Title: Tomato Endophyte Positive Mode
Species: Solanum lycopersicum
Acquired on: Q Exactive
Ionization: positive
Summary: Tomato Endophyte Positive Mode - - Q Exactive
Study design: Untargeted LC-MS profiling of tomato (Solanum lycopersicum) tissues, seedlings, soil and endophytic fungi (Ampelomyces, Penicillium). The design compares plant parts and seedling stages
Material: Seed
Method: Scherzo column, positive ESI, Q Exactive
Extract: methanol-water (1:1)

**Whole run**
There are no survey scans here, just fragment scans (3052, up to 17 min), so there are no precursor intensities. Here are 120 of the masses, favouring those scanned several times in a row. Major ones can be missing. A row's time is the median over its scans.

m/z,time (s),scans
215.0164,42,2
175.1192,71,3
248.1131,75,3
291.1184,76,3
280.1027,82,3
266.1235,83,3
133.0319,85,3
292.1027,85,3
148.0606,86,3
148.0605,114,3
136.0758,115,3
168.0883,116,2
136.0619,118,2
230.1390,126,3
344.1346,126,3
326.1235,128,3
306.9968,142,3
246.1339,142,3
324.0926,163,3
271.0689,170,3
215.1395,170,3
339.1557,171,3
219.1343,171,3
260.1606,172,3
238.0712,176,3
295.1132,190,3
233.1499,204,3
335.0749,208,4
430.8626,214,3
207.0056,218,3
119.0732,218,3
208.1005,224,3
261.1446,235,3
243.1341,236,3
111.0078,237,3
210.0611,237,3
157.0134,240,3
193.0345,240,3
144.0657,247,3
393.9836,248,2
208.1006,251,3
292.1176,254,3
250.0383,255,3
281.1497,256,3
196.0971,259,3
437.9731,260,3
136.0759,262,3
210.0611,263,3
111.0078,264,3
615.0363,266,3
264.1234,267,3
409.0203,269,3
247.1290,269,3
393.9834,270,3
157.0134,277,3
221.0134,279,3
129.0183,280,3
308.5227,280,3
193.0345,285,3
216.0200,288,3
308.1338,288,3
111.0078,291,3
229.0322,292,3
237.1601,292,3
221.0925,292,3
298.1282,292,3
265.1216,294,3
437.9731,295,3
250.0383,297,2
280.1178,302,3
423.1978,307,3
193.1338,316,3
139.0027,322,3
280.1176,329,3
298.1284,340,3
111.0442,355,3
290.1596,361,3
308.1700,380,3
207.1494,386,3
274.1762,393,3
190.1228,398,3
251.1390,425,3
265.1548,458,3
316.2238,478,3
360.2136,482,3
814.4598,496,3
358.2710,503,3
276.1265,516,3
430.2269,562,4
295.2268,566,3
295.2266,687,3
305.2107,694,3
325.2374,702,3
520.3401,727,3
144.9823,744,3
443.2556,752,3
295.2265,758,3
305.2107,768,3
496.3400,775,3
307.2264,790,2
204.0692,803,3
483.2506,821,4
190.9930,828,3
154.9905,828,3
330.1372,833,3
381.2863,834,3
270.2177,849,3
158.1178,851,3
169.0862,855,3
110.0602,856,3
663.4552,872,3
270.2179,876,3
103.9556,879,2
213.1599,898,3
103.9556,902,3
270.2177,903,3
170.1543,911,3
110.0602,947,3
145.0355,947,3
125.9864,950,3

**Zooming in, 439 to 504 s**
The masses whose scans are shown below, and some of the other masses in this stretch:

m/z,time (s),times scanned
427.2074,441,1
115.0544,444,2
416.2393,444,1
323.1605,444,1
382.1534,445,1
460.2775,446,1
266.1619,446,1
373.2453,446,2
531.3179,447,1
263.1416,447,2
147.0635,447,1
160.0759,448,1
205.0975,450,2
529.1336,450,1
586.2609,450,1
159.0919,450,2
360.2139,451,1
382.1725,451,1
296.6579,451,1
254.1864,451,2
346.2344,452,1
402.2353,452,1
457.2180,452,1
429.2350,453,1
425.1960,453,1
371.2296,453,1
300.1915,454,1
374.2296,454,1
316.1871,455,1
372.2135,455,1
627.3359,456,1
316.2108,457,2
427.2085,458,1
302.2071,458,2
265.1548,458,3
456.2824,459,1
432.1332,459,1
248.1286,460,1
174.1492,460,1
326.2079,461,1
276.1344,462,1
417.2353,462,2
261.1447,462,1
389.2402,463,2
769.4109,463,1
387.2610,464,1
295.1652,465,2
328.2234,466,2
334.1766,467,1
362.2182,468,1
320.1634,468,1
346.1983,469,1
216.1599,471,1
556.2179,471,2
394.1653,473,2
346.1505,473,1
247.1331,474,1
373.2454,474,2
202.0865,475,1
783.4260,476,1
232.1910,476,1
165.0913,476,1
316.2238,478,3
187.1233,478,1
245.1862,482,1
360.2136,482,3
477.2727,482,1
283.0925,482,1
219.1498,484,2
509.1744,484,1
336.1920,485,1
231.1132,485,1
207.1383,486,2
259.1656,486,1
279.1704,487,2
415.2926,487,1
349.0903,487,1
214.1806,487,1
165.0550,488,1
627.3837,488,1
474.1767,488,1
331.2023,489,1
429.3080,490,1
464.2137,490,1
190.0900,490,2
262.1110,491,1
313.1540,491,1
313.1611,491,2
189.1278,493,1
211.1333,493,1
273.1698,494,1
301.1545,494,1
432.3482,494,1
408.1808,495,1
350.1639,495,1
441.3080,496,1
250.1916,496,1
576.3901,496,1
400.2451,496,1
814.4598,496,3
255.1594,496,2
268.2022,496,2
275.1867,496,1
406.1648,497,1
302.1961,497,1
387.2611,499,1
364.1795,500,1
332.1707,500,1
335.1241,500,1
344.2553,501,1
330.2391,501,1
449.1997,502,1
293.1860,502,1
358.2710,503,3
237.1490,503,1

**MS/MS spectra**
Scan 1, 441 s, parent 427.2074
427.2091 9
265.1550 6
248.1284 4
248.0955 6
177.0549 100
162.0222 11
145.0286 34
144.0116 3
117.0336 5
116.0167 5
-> C20H31N2O8+; most likely C20H30N2O8 as [M+H]+. No structure assigned. Estimated probability 0.90.
Fragment ions: 427.2091 precursor; 265.1550 C14H21N2O3+; 248.1284 C14H18NO3+; 177.0549 C10H9O3+; 145.0286 C9H5O2+; 117.0336 C8H5O+
Ranked candidates for C20H30N2O8 [M+H]+: COc1cc(C=CC(=O)NCCCCNCC(=O)C(O)C(O)C(O)CO)ccc1O (in silico), p=21%; other, p=79%

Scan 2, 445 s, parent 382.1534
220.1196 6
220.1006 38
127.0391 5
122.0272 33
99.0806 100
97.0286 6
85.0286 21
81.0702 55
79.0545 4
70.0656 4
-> C15H28NO8S+; most likely C15H27NO8S as [M+H]+. No structure assigned. Estimated probability 0.83.
Fragment ions: 220.1006 C9H18NO3S+; 127.0391 C6H7O3+; 122.0272 C3H8NO2S+; 99.0806 C6H11O+; 97.0286 C5H5O2+; 85.0286 C4H5O2+; 81.0702 C6H9+; 79.0545 C6H7+

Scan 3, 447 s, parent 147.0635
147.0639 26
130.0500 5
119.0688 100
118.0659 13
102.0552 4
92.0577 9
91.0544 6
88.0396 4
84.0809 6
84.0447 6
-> The ion is C9H8NO+. What was isolated is the M+1 isotope of that ion.

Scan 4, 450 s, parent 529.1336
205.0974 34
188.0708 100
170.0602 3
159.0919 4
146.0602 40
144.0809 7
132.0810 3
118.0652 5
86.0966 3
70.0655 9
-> Fragments with one fitting formula: 144.0809 C10H10N+, 118.0652 C8H8N+, 70.0655 C4H8N+. Tentative formulas, best first: C18H29N2O14S+, score 0.12; C20H26N4O11P+, score 0.09.

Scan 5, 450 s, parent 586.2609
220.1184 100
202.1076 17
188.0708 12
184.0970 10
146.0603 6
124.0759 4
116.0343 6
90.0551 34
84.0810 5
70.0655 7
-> Fragments with one fitting formula: 116.0343 C4H6NO3+, 90.0551 C3H8NO2+, 84.0810 C5H10N+, 70.0655 C4H8N+. Tentative formulas, best first: C26H40N3O12+, score 0.13.

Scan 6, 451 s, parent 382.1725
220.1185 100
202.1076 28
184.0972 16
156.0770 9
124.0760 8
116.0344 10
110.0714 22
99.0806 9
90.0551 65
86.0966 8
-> Tentatively CC(C)(COC1OC(CO)C(O)C(O)C1O)C(O)C(=O)NCCC(=O)O or a related isomer (C15H27NO10, [M+H]+). Estimated probability 0.65.
Fragment ions: 220.1185 C9H18NO5+; 202.1076 C9H16NO4+; 184.0972 C9H14NO3+; 124.0760 C7H10NO+; 116.0344 C4H6NO3+; 99.0806 C6H11O+; 90.0551 C3H8NO2+; 86.0966 C5H12N+
Ranked candidates for C15H27NO10 [M+H]+: CC(C)(COC1OC(CO)C(O)C(O)C1O)C(O)C(=O)NCCC(=O)O, p=22%; other, p=78%

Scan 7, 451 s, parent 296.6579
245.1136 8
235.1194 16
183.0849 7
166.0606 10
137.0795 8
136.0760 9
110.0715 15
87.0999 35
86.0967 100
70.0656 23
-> Fragments with one fitting formula: 86.0967 C5H12N+, 70.0656 C4H8N+.

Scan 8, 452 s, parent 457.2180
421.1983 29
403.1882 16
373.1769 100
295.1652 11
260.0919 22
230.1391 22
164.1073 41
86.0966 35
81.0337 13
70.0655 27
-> C21H33N2O9+; most likely C21H32N2O9 as [M+H]+. No structure assigned. Estimated probability 0.79.
Fragment ions: 421.1983 C21H29N2O7+ loss of 2 H2O; 403.1882 C21H27N2O6+ loss of 3 H2O; 373.1769 C20H25N2O5+; 295.1652 C15H23N2O4+; 230.1391 C11H20NO4+; 164.1073 C10H14NO+; 86.0966 C5H12N+; 81.0337 C5H5O+; 70.0655 C4H8N+

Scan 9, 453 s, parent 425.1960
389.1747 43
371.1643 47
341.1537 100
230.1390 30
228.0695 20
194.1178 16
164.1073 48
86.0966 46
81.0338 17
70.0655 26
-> Best ion formula, uncertain: C17H33N2O8S+. Estimated probability 0.57.
Fragment ions: 389.1747 C17H29N2O6S+ loss of 2 H2O; 371.1643 C17H27N2O5S+ loss of 3 H2O; 341.1537 C16H25N2O4S+; 230.1390 C11H20NO4+; 228.0695 C10H14NO3S+; 194.1178 C11H16NO2+; 164.1073 C10H14NO+; 86.0966 C5H12N+; 81.0338 C5H5O+; 70.0655 C4H8N+

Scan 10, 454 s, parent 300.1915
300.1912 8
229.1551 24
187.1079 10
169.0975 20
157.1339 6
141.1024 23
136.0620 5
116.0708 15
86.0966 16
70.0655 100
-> Tentatively Ala-Pro-Ile, CCC(C)C(NC(=O)C1CCCN1C(=O)C(C)N)C(=O)O or a related isomer (C14H25N3O4, [M+H]+). Estimated probability 0.51.
Fragment ions: 300.1912 precursor; 229.1551 C11H21N2O3+ loss of C3H5NO; 187.1079 C8H15N2O3+; 169.0975 C8H13N2O2+; 157.1339 C8H17N2O+; 141.1024 C7H13N2O+; 116.0708 C5H10NO2+; 86.0966 C5H12N+; 70.0655 C4H8N+

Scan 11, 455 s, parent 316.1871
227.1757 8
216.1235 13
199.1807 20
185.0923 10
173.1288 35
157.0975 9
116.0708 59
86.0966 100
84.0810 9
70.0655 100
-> C14H26N3O5+; most likely C14H25N3O5 as [M+H]+. No structure assigned. Estimated probability 0.98.
Fragment ions: 227.1757 C12H23N2O2+ loss of C2H3NO3; 216.1235 C10H18NO4+; 199.1807 C11H23N2O+; 185.0923 C8H13N2O3+; 173.1288 C8H17N2O2+; 157.0975 C7H13N2O2+; 116.0708 C5H10NO2+; 86.0966 C5H12N+; 84.0810 C5H10N+; 70.0655 C4H8N+
Ranked candidates for C14H25N3O5 [M+H]+: Ser-Ile-Pro, CCC(C)C(NC(=O)C(N)CO)C(=O)N1CCCC1C(=O)O, p=17%; Ser-Leu-Pro, CC(C)CC(NC(=O)C(N)CO)C(=O)N1CCCC1C(=O)O, p=5%; Ile-Ser-Pro, CCC(C)C(N)C(=O)NC(CO)C(=O)N1CCCC1C(=O)O, p=5%; other, p=73%

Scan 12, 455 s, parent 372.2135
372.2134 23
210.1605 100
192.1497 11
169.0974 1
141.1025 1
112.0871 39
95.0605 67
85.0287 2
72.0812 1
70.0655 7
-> C17H30N3O6+; most likely C17H29N3O6 as [M+H]+. No structure assigned. Estimated probability 0.80.
Fragment ions: 372.2134 precursor; 210.1605 C11H20N3O+; 192.1497 C11H18N3+; 112.0871 C5H10N3+; 95.0605 C5H7N2+; 70.0655 C4H8N+
Ranked candidates for C17H29N3O6 [M+H]+: CCCCCC(=O)NCCc1cncn1C1OC(CO)C(O)C(O)C1O (in silico), p=13%; other, p=87%

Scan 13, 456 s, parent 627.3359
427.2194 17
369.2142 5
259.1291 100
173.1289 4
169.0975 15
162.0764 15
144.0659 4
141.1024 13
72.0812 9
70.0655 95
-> C28H47N6O10+; most likely C28H46N6O10 as [M+H]+. No structure assigned. Estimated probability 0.78.
Fragment ions: 427.2194 C19H31N4O7+; 369.2142 C17H29N4O5+; 259.1291 C11H19N2O5+; 173.1289 C8H17N2O2+; 169.0975 C8H13N2O2+; 162.0764 C6H12NO4+; 144.0659 C6H10NO3+; 141.1024 C7H13N2O+; 72.0812 C4H10N+; 70.0655 C4H8N+

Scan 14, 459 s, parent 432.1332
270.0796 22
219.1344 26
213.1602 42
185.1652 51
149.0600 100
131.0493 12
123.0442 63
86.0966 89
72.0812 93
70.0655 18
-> Best ion formula, uncertain: C18H26NO9S+. Estimated probability 0.54.
Fragment ions: 270.0796 C12H16NO4S+; 149.0600 C9H9O2+; 131.0493 C9H7O+; 123.0442 C7H7O2+; 86.0966 C5H12N+; 72.0812 C4H10N+; 70.0655 C4H8N+

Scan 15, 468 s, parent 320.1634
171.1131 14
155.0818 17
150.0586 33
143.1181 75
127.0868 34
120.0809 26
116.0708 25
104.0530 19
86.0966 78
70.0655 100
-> Best ion formula, uncertain: C16H22N3O4+. Estimated probability 0.72.
Fragment ions: 171.1131 C8H15N2O2+; 155.0818 C7H11N2O2+; 143.1181 C7H15N2O+; 127.0868 C6H11N2O+; 120.0809 C8H10N+; 116.0708 C5H10NO2+; 86.0966 C5H12N+; 70.0655 C4H8N+
Ranked candidates for C16H21N3O4 [M+H]+: Pro-Gly-Phe, O=C(CNC(=O)C1CCCN1)NC(Cc1ccccc1)C(=O)O, p=13%; Phe-Pro-Gly, NC(Cc1ccccc1)C(=O)N1CCCC1C(=O)NCC(=O)O, p=8%; Gly-Pro-Phe, NCC(=O)N1CCCC1C(=O)NC(Cc1ccccc1)C(=O)O, p=6%; other, p=73%

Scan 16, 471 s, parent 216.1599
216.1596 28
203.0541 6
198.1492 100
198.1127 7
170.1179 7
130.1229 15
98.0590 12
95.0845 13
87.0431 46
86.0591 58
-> The ion is C11H22NO3+. This scan alone may not settle the call.

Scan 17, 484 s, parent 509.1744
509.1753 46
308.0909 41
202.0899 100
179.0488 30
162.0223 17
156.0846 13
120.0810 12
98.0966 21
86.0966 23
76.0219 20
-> Tentative formulas, best first: C27H29N2O6S+, score 0.61. Top candidate: [M+H]+ of C27H28N2O6S. Under C27H29N2O6S+: peaks explained: 308.0909 C18H14NO4+, 202.0899 C9H16NO2S+, 162.0223 C5H8NO3S+, 156.0846 C8H14NS+, 120.0810 C8H10N+, 98.0966 C6H12N+, 86.0966 C5H12N+, 76.0219 C2H6NS+.

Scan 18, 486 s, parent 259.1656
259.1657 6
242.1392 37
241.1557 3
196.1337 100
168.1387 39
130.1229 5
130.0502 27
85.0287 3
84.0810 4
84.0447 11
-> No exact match. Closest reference: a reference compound, CCCCCCNC(CCC(N)=O)C(=O)O ([M+H]+ 231.1703), shifted by +27.9949 (+CO). (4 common, 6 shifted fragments) Ion C12H23N2O4+, neutral C12H22N2O4. The link is tentative.
Fragment ions: 259.1657 precursor; 242.1392 C12H20NO4+ loss of NH3; 196.1337 C11H18NO2+ loss of CH5NO2; 168.1387 C10H18NO+ loss of C2H5NO3; 130.1229 C7H16NO+; 130.0502 C5H8NO3+; 85.0287 C4H5O2+; 84.0447 C4H6NO+

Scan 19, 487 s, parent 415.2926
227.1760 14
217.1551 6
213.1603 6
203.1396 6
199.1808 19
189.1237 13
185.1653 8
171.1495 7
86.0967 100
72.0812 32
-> C20H39N4O5+; most likely C20H38N4O5 as [M+H]+. No structure assigned. Estimated probability 0.97.
Fragment ions: 227.1760 C12H23N2O2+; 217.1551 C10H21N2O3+; 213.1603 C11H21N2O2+; 203.1396 C9H19N2O3+; 199.1808 C11H23N2O+; 189.1237 C8H17N2O3+; 185.1653 C10H21N2O+; 171.1495 C9H19N2O+; 86.0967 C5H12N+; 72.0812 C4H10N+

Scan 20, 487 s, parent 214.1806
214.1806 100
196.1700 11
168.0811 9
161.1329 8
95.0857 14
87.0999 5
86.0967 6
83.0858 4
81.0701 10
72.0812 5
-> The ion is C12H24NO2+. Estimated probability 1.00.
Fragment ions: 214.1806 precursor; 196.1700 C12H22NO+ loss of H2O; 161.1329 C12H17+ loss of 2 H2O + NH3; 95.0857 C7H11+; 86.0967 C5H12N+; 83.0858 C6H11+; 81.0701 C6H9+; 72.0812 C4H10N+

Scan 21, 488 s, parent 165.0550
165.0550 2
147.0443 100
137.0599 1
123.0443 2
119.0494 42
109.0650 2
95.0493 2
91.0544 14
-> Level 2: p-coumaric acid | C9H8O3 | [M+H]+ | O=C(O)C=Cc1ccc(O)cc1 Could also be 3-hydroxycinnamic acid (O=C(O)C=Cc1cccc(O)c1).
Fragment ions: 165.0550 precursor; 147.0443 C9H7O2+ loss of H2O; 123.0443 C7H7O2+ loss of C2H2O; 119.0494 C8H7O+ loss of CH2O2; 95.0493 C6H7O+ loss of C3H2O2; 91.0544 C7H7+ loss of C2H2O3

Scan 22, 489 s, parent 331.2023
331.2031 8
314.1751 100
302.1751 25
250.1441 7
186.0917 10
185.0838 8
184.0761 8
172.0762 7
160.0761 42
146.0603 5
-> Level 3: related to the [M+NH4]+ ion of Piperine, O=C(C=CC=Cc1ccc2c(c1)OCO2)N1CCCCC1, with +C2H4 (+28.0313 Da). (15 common, 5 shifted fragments) Likely C19H23NO3, observed as [M+NH4]+.
Fragment ions: 331.2031 precursor; 314.1751 C19H24NO3+ loss of NH3; 302.1751 C18H24NO3+ loss of CH3N; 186.0917 C12H12NO+; 184.0761 C12H10NO+; 172.0762 C11H10NO+; 160.0761 C10H10NO+; 146.0603 C9H8NO+

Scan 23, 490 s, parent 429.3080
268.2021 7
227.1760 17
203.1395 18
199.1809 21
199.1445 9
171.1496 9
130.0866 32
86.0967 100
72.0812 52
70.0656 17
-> C21H41N4O5+; most likely C21H40N4O5 as [M+H]+. No structure assigned. Estimated probability 0.91.
Fragment ions: 268.2021 C14H26N3O2+; 227.1760 C12H23N2O2+; 203.1395 C9H19N2O3+; 199.1809 C11H23N2O+; 199.1445 C10H19N2O2+; 171.1496 C9H19N2O+; 130.0866 C6H12NO2+; 86.0967 C5H12N+; 72.0812 C4H10N+; 70.0656 C4H8N+

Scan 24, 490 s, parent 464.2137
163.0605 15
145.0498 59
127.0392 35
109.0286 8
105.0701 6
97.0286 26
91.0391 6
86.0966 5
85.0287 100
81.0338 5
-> C20H34NO11+; most likely C20H30O11 as [M+NH4]+. No structure assigned. Estimated probability 1.00. Likely class: Organooxygen compounds.
Fragment ions: 163.0605 C6H11O5+; 145.0498 C6H9O4+; 127.0392 C6H7O3+; 109.0286 C6H5O2+; 105.0701 C8H9+; 97.0286 C5H5O2+; 91.0391 C3H7O3+; 85.0287 C4H5O2+; 81.0338 C5H5O+
Ranked candidates for C20H30O11 [M+NH4]+: OCC1OC(OCC2OC(OCCc3ccccc3)C(O)C(O)C2O)C(O)C(O)C1O, p=13%; Phenethyl sophoroside, OCC1OC(OC2C(OCCc3ccccc3)OC(CO)C(O)C2O)C(O)C(O)C1O, p=7%; other, p=80%

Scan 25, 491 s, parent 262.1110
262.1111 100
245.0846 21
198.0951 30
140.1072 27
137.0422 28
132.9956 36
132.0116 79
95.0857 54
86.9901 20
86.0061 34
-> C11H20NO4S+; most likely C11H19NO4S as [M+H]+. No structure assigned. Estimated probability 0.93.
Fragment ions: 262.1111 precursor; 245.0846 C11H17O4S+ loss of NH3; 198.0951 C10H16NOS+ loss of CH2O2 + H2O; 140.1072 C8H14NO+; 137.0422 C8H9S+; 132.9956 C4H5O3S+; 132.0116 C4H6NO2S+; 95.0857 C7H11+; 86.9901 C3H3OS+; 86.0061 C3H4NS+
Ranked candidates for C11H19NO4S [M+H]+: O=C(O)CCCCCCC1NC(C(=O)O)CS1 (in silico), p=18%; other, p=82%

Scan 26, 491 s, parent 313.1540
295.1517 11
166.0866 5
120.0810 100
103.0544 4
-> Tentatively Phe-Phe, NC(Cc1ccccc1)C(=O)NC(Cc1ccccc1)C(=O)O or a related isomer (C18H20N2O3, [M+H]+). This scan alone may not settle the call. Estimated probability 0.55.
Fragment ions: 166.0866 C9H12NO2+; 120.0810 C8H10N+
Ranked candidates for C18H20N2O3 [M+H]+: Phe-Phe, NC(Cc1ccccc1)C(=O)NC(Cc1ccccc1)C(=O)O, p=35%; 2-[(4-ethylphenyl)carbamoylamino]-3-phenylpropanoic acid, CCc1ccc(NC(=O)NC(Cc2ccccc2)C(=O)O)cc1, p=4%; Cc1ccc(NC(=O)NC(Cc2ccccc2)C(=O)O)cc1C, p=3%; other, p=58%

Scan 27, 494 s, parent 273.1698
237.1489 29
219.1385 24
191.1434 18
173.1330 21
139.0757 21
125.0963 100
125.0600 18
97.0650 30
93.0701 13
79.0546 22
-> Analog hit: Brassylic acid | O=C(O)CCCCCCCCCCCC(=O)O | [M+H]+ | delta +27.9949 | +CO. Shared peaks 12, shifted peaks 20. Ion C14H25O5+, neutral C14H24O5. The scaffold is a hypothesis.
Fragment ions: 237.1489 C14H21O3+ loss of 2 H2O; 219.1385 C14H19O2+ loss of 3 H2O; 191.1434 C13H19O+; 173.1330 C13H17+; 139.0757 C8H11O2+; 125.0963 C8H13O+; 125.0600 C7H9O2+; 97.0650 C6H9O+; 93.0701 C7H9+; 79.0546 C6H7+

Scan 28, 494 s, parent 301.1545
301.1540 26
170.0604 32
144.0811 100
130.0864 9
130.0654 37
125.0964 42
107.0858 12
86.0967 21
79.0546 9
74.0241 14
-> The ion is C17H21N2O3+. Estimated probability 0.99.
Fragment ions: 301.1540 precursor; 170.0604 C11H8NO+; 144.0811 C10H10N+; 130.0864 C6H12NO2+; 130.0654 C9H8N+; 125.0964 C8H13O+; 107.0858 C8H11+; 86.0967 C5H12N+; 79.0546 C6H7+; 74.0241 C2H4NO2+

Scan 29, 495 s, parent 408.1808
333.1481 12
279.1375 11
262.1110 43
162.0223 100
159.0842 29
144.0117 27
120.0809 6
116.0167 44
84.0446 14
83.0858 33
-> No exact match. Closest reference: S-hexyl-glutathione, CCCCCCSCC(NC(=O)CCC(N)C(=O)O)C(=O)NCC(=O)O ([M+H]+ 392.1850), shifted by +15.9949 (+O). (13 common, 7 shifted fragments) Ion C16H30N3O7S+, neutral C16H29N3O7S. The formula is firmer than the structure.
Fragment ions: 333.1481 C14H25N2O5S+ loss of C2H5NO2; 279.1375 C11H23N2O4S+; 262.1110 C11H20NO4S+; 162.0223 C5H8NO3S+; 159.0842 C8H15OS+; 144.0117 C5H6NO2S+; 116.0167 C4H6NOS+; 84.0446 C4H6NO+; 83.0858 C6H11+

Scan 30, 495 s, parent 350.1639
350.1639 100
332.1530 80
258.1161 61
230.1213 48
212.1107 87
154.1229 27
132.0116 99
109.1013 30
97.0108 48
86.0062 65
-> C15H28NO6S+; most likely C15H27NO6S as [M+H]+. No structure assigned. Estimated probability 0.90.
Fragment ions: 350.1639 precursor; 332.1530 C15H26NO5S+ loss of H2O; 258.1161 C12H20NO3S+ loss of C3H8O3; 230.1213 C11H20NO2S+; 212.1107 C11H18NOS+; 154.1229 C9H16NO+; 132.0116 C4H6NO2S+; 109.1013 C8H13+; 97.0108 C5H5S+; 86.0062 C3H4NS+
Ranked candidates for C15H27NO6S [M+H]+: O=C(CCCCCCCC1NC(C(=O)O)CS1)OCC(O)CO (in silico), p=21%; other, p=79%

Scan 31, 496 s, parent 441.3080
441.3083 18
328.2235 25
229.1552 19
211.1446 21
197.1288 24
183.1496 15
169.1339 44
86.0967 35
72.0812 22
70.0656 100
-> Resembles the [M+H]+ spectrum of diprotin A (CCC(C)C(N)C(=O)N1CCCC1C(=O)NC(C(=O)O)C(C)CC, m/z 342.2387); the precursor differs by +C5H9NO. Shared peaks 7, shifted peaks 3. Formula C22H40N4O5, [M+H]+. The formula is firmer than the structure.
Fragment ions: 441.3083 precursor; 328.2235 C16H30N3O4+; 229.1552 C11H21N2O3+; 211.1446 C11H19N2O2+; 197.1288 C10H17N2O2+; 183.1496 C10H19N2O+; 169.1339 C9H17N2O+; 86.0967 C5H12N+; 72.0812 C4H10N+; 70.0656 C4H8N+

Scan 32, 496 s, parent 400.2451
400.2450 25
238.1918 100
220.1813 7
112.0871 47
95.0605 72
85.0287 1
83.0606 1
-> C19H34N3O6+; most likely C19H33N3O6 as [M+H]+. No structure assigned. Estimated probability 0.93.
Fragment ions: 400.2450 precursor; 238.1918 C13H24N3O+; 220.1813 C13H22N3+; 112.0871 C5H10N3+; 95.0605 C5H7N2+
Ranked candidates for C19H33N3O6 [M+H]+: CCCCCCCC(=O)NCCc1cncn1C1OC(CO)C(O)C(O)C1O (in silico), p=18%; other, p=82%

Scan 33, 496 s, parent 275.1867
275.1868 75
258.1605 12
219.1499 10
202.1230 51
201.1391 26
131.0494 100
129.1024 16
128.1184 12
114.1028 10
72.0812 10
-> C15H23N4O+; most likely C15H22N4O as [M+H]+. No structure assigned. Estimated probability 0.92.
Fragment ions: 275.1868 precursor; 258.1605 C15H20N3O+ loss of NH3; 219.1499 C13H19N2O+ loss of C2H4N2; 202.1230 C13H16NO+ loss of C2H7N3; 201.1391 C13H17N2+ loss of C2H6N2O; 131.0494 C9H7O+; 129.1024 C6H13N2O+; 128.1184 C6H14N3+; 114.1028 C5H12N3+; 72.0812 C4H10N+
Ranked candidates for C15H22N4O [M+H]+: CNC(=N)NCCCCNC(=O)C=Cc1ccccc1 (in silico), p=19%; other, p=81%

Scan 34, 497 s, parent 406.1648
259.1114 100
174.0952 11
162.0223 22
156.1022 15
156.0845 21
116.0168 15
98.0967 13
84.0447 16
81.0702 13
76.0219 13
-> C16H28N3O7S+; most likely C16H27N3O7S as [M+H]+. No structure assigned. Estimated probability 0.92.
Fragment ions: 259.1114 C11H19N2O3S+; 174.0952 C8H16NOS+; 162.0223 C5H8NO3S+; 156.1022 C8H14NO2+; 156.0845 C8H14NS+; 116.0168 C4H6NOS+; 98.0967 C6H12N+; 84.0447 C4H6NO+; 81.0702 C6H9+; 76.0219 C2H6NS+

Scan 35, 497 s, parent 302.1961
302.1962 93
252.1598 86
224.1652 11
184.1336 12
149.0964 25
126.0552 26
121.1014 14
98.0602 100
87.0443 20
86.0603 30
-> C15H28NO5+; most likely C15H27NO5 as [M+H]+. No structure assigned. Estimated probability 0.97. Likely class: Carboxylic acids and derivatives.
Fragment ions: 302.1962 precursor; 252.1598 C14H22NO3+; 224.1652 C13H22NO2+ loss of C2H6O3; 184.1336 C10H18NO2+; 149.0964 C10H13O+; 126.0552 C6H8NO2+; 121.1014 C9H13+; 98.0602 C5H8NO+; 87.0443 C4H7O2+; 86.0603 C4H8NO+

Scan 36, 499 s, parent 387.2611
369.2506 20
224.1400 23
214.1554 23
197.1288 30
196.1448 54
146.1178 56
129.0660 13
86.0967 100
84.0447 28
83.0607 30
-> C18H35N4O5+; most likely C18H34N4O5 as [M+H]+. No structure assigned. Estimated probability 0.99.
Fragment ions: 369.2506 C18H33N4O4+ loss of H2O; 224.1400 C11H18N3O2+; 214.1554 C10H20N3O2+; 197.1288 C10H17N2O2+; 196.1448 C10H18N3O+; 146.1178 C7H16NO2+; 129.0660 C5H9N2O2+; 86.0967 C5H12N+; 84.0447 C4H6NO+; 83.0607 C4H7N2+

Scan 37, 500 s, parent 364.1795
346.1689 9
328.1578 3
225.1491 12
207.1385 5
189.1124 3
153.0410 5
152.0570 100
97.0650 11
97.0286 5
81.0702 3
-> Fragments with one fitting formula: 97.0650 C6H9O+, 97.0286 C5H5O2+.

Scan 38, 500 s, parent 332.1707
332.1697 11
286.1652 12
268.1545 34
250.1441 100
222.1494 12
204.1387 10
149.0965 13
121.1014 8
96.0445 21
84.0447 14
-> The ion is C15H26NO7+. Estimated probability 0.98. Likely class: Carboxylic acids and derivatives.
Fragment ions: 332.1697 precursor; 286.1652 C14H24NO5+ loss of CH2O2; 268.1545 C14H22NO4+ loss of CH2O2 + H2O; 250.1441 C14H20NO3+; 222.1494 C13H20NO2+; 204.1387 C13H18NO+; 149.0965 C10H13O+; 121.1014 C9H13+; 96.0445 C5H6NO+; 84.0447 C4H6NO+

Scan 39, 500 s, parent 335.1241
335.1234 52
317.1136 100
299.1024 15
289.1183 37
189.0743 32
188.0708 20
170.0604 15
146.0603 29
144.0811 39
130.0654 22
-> Tentatively O=C(CCC(O)C(=O)O)NC(Cc1c[nH]c2ccccc12)C(=O)O or a related isomer (C16H18N2O6, [M+H]+). Estimated probability 0.51.
Fragment ions: 335.1234 precursor; 317.1136 C16H17N2O5+ loss of H2O; 299.1024 C16H15N2O4+ loss of 2 H2O; 289.1183 C15H17N2O4+ loss of CH2O2; 188.0708 C11H10NO2+; 170.0604 C11H8NO+; 146.0603 C9H8NO+; 144.0811 C10H10N+; 130.0654 C9H8N+
Ranked candidates for C16H18N2O6 [M+H]+: O=C(CCC(O)C(=O)O)NC(Cc1c[nH]c2ccccc12)C(=O)O, p=7%; O=C(O)CCC(NC(Cc1c[nH]c2ccccc12)C(=O)O)C(=O)O, p=6%; other, p=87%

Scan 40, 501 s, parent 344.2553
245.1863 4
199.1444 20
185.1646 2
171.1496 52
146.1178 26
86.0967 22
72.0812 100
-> C17H34N3O4+; most likely C17H33N3O4 as [M+H]+. No structure assigned. Estimated probability 1.00.
Fragment ions: 199.1444 C10H19N2O2+; 171.1496 C9H19N2O+; 146.1178 C7H16NO2+; 86.0967 C5H12N+; 72.0812 C4H10N+
Ranked candidates for C17H33N3O4 [M+H]+: CCC(C)C(NC(=O)C(NC(=O)C(N)C(C)C)C(C)C)C(=O)OC (in silico), p=10%; other, p=90%

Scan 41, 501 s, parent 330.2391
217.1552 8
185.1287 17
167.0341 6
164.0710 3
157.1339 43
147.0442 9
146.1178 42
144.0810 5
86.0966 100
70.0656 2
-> C16H32N3O4+; most likely C16H31N3O4 as [M+H]+. No structure assigned. Estimated probability 0.99.
Fragment ions: 217.1552 C10H21N2O3+; 185.1287 C9H17N2O2+; 167.0341 C8H7O4+; 157.1339 C8H17N2O+; 147.0442 C9H7O2+; 146.1178 C7H16NO2+; 144.0810 C10H10N+; 86.0966 C5H12N+

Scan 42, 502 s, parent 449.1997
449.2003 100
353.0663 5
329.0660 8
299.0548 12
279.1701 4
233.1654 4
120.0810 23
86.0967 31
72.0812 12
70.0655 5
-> Fragments with one fitting formula: 120.0810 C8H10N+, 86.0967 C5H12N+, 72.0812 C4H10N+, 70.0655 C4H8N+.

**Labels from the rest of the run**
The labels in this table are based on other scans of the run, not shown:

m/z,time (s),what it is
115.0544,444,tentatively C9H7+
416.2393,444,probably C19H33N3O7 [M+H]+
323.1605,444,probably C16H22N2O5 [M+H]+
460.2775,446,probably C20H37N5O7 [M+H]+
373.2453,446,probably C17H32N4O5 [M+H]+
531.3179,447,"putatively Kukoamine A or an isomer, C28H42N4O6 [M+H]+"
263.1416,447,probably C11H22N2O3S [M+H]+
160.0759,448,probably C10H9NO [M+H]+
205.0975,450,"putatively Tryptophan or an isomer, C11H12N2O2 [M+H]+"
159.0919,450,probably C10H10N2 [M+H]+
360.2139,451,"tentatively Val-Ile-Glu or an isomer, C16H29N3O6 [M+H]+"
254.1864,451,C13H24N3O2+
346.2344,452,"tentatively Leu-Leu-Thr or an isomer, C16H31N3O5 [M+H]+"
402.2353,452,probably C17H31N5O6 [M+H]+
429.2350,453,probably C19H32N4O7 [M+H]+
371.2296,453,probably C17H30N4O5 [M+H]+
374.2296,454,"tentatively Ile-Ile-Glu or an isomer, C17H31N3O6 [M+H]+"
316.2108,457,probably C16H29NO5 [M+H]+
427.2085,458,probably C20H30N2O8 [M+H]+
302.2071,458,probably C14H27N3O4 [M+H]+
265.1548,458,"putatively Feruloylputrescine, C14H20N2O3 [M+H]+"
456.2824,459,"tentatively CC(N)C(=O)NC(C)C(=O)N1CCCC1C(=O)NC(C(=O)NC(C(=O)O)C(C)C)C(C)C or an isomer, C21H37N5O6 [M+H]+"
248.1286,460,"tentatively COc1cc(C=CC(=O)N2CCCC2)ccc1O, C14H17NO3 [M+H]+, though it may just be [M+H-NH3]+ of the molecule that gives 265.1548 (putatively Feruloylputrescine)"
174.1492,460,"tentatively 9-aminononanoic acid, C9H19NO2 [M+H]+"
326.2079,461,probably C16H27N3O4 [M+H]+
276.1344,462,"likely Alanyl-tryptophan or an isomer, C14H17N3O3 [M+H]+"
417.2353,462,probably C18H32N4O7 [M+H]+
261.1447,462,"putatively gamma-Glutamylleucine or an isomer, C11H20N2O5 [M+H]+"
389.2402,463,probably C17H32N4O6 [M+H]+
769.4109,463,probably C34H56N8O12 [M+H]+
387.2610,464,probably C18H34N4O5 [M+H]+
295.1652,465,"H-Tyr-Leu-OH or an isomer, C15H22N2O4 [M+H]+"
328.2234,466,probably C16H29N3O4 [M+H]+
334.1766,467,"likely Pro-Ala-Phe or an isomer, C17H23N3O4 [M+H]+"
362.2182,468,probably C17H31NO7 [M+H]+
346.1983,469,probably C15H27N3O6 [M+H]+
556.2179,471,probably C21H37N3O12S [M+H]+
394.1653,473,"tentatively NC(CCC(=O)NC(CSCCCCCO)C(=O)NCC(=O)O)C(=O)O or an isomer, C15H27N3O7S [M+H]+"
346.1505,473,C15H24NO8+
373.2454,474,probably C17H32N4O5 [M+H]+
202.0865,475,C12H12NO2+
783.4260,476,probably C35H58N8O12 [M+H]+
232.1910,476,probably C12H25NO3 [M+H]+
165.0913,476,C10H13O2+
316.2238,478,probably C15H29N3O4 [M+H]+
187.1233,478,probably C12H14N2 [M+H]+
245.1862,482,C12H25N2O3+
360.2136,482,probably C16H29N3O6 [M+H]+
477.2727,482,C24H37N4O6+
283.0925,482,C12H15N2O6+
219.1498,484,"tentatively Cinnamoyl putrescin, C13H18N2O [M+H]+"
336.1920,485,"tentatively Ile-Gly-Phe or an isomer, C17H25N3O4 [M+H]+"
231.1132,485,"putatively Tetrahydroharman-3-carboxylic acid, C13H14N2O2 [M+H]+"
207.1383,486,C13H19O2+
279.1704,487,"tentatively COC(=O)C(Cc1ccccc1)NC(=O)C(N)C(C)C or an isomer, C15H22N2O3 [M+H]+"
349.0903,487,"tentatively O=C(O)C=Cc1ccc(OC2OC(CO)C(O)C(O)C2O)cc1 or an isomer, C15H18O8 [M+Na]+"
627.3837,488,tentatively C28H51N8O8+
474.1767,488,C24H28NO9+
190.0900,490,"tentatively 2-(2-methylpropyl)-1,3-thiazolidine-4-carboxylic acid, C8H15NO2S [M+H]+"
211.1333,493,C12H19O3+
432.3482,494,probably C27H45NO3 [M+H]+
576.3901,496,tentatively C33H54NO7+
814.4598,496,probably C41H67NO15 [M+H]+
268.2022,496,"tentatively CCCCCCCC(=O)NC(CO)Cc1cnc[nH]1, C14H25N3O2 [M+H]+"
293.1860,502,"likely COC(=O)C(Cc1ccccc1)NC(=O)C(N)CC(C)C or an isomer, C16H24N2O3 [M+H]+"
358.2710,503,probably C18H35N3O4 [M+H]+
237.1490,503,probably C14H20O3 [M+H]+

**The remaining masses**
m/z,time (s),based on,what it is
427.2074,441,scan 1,probably C20H30N2O8 [M+H]+
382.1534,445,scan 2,probably C15H27NO8S [M+H]+
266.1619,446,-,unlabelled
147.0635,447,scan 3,perhaps an isotope peak of C9H8NO+
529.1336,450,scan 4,unlabelled
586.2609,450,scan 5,unlabelled
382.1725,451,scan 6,"tentatively CC(C)(COC1OC(CO)C(O)C(O)C1O)C(O)C(=O)NCCC(=O)O or an isomer, C15H27NO10 [M+H]+"
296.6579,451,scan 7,unlabelled
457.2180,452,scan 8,probably C21H32N2O9 [M+H]+
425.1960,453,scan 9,tentatively C17H33N2O8S+
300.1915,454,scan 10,"tentatively Ala-Pro-Ile or an isomer, C14H25N3O4 [M+H]+"
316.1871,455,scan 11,probably C14H25N3O5 [M+H]+
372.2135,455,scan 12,probably C17H29N3O6 [M+H]+
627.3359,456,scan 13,probably C28H46N6O10 [M+H]+
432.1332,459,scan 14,tentatively C18H26NO9S+
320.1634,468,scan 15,tentatively C16H22N3O4+
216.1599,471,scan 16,probably C11H22NO3+
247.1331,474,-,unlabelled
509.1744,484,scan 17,unlabelled
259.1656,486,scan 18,probably C12H22N2O4 [M+H]+
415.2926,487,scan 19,probably C20H38N4O5 [M+H]+
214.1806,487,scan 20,C12H24NO2+
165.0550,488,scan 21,"putatively p-coumaric acid or an isomer, C9H8O3 [M+H]+"
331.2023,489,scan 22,probably C19H23NO3 [M+NH4]+
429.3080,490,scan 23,probably C21H40N4O5 [M+H]+
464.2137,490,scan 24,probably C20H30O11 [M+NH4]+
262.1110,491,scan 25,probably C11H19NO4S [M+H]+
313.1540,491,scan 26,"tentatively Phe-Phe or an isomer, C18H20N2O3 [M+H]+"
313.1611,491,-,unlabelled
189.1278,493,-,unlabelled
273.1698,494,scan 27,probably C14H24O5 [M+H]+
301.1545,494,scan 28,C17H21N2O3+
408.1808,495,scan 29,probably C16H29N3O7S [M+H]+
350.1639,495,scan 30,probably C15H27NO6S [M+H]+
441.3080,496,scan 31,probably C22H40N4O5 [M+H]+
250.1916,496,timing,probably [M+H-H2O]+ of the molecule that gives 268.2022 (tentatively CCCCCCCC(=O)NC(CO)Cc1cnc[nH]1)
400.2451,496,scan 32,probably C19H33N3O6 [M+H]+
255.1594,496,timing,probably [M+H-H2O]+ of the molecule that gives 273.1698 (C14H24O5)
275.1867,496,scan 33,probably C15H22N4O [M+H]+
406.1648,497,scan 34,probably C16H27N3O7S [M+H]+
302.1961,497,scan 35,probably C15H27NO5 [M+H]+
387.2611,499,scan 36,probably C18H34N4O5 [M+H]+
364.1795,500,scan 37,unlabelled
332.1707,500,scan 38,C15H26NO7+
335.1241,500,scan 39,"tentatively O=C(CCC(O)C(=O)O)NC(Cc1c[nH]c2ccccc12)C(=O)O or an isomer, C16H18N2O6 [M+H]+"
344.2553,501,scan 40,probably C17H33N3O4 [M+H]+
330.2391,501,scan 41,probably C16H31N3O4 [M+H]+
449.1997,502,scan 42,unlabelled

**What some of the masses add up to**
- At 494 s, 2 masses probably come from one molecule, C14H24O5: 273.1698 [M+H]+ and 255.1594 [M+H-H2O]+.
- At 496 s, 2 masses probably come from one molecule, tentatively CCCCCCCC(=O)NC(CO)Cc1cnc[nH]1 (C14H25N3O2): 268.2022 [M+H]+ and 250.1916 [M+H-H2O]+.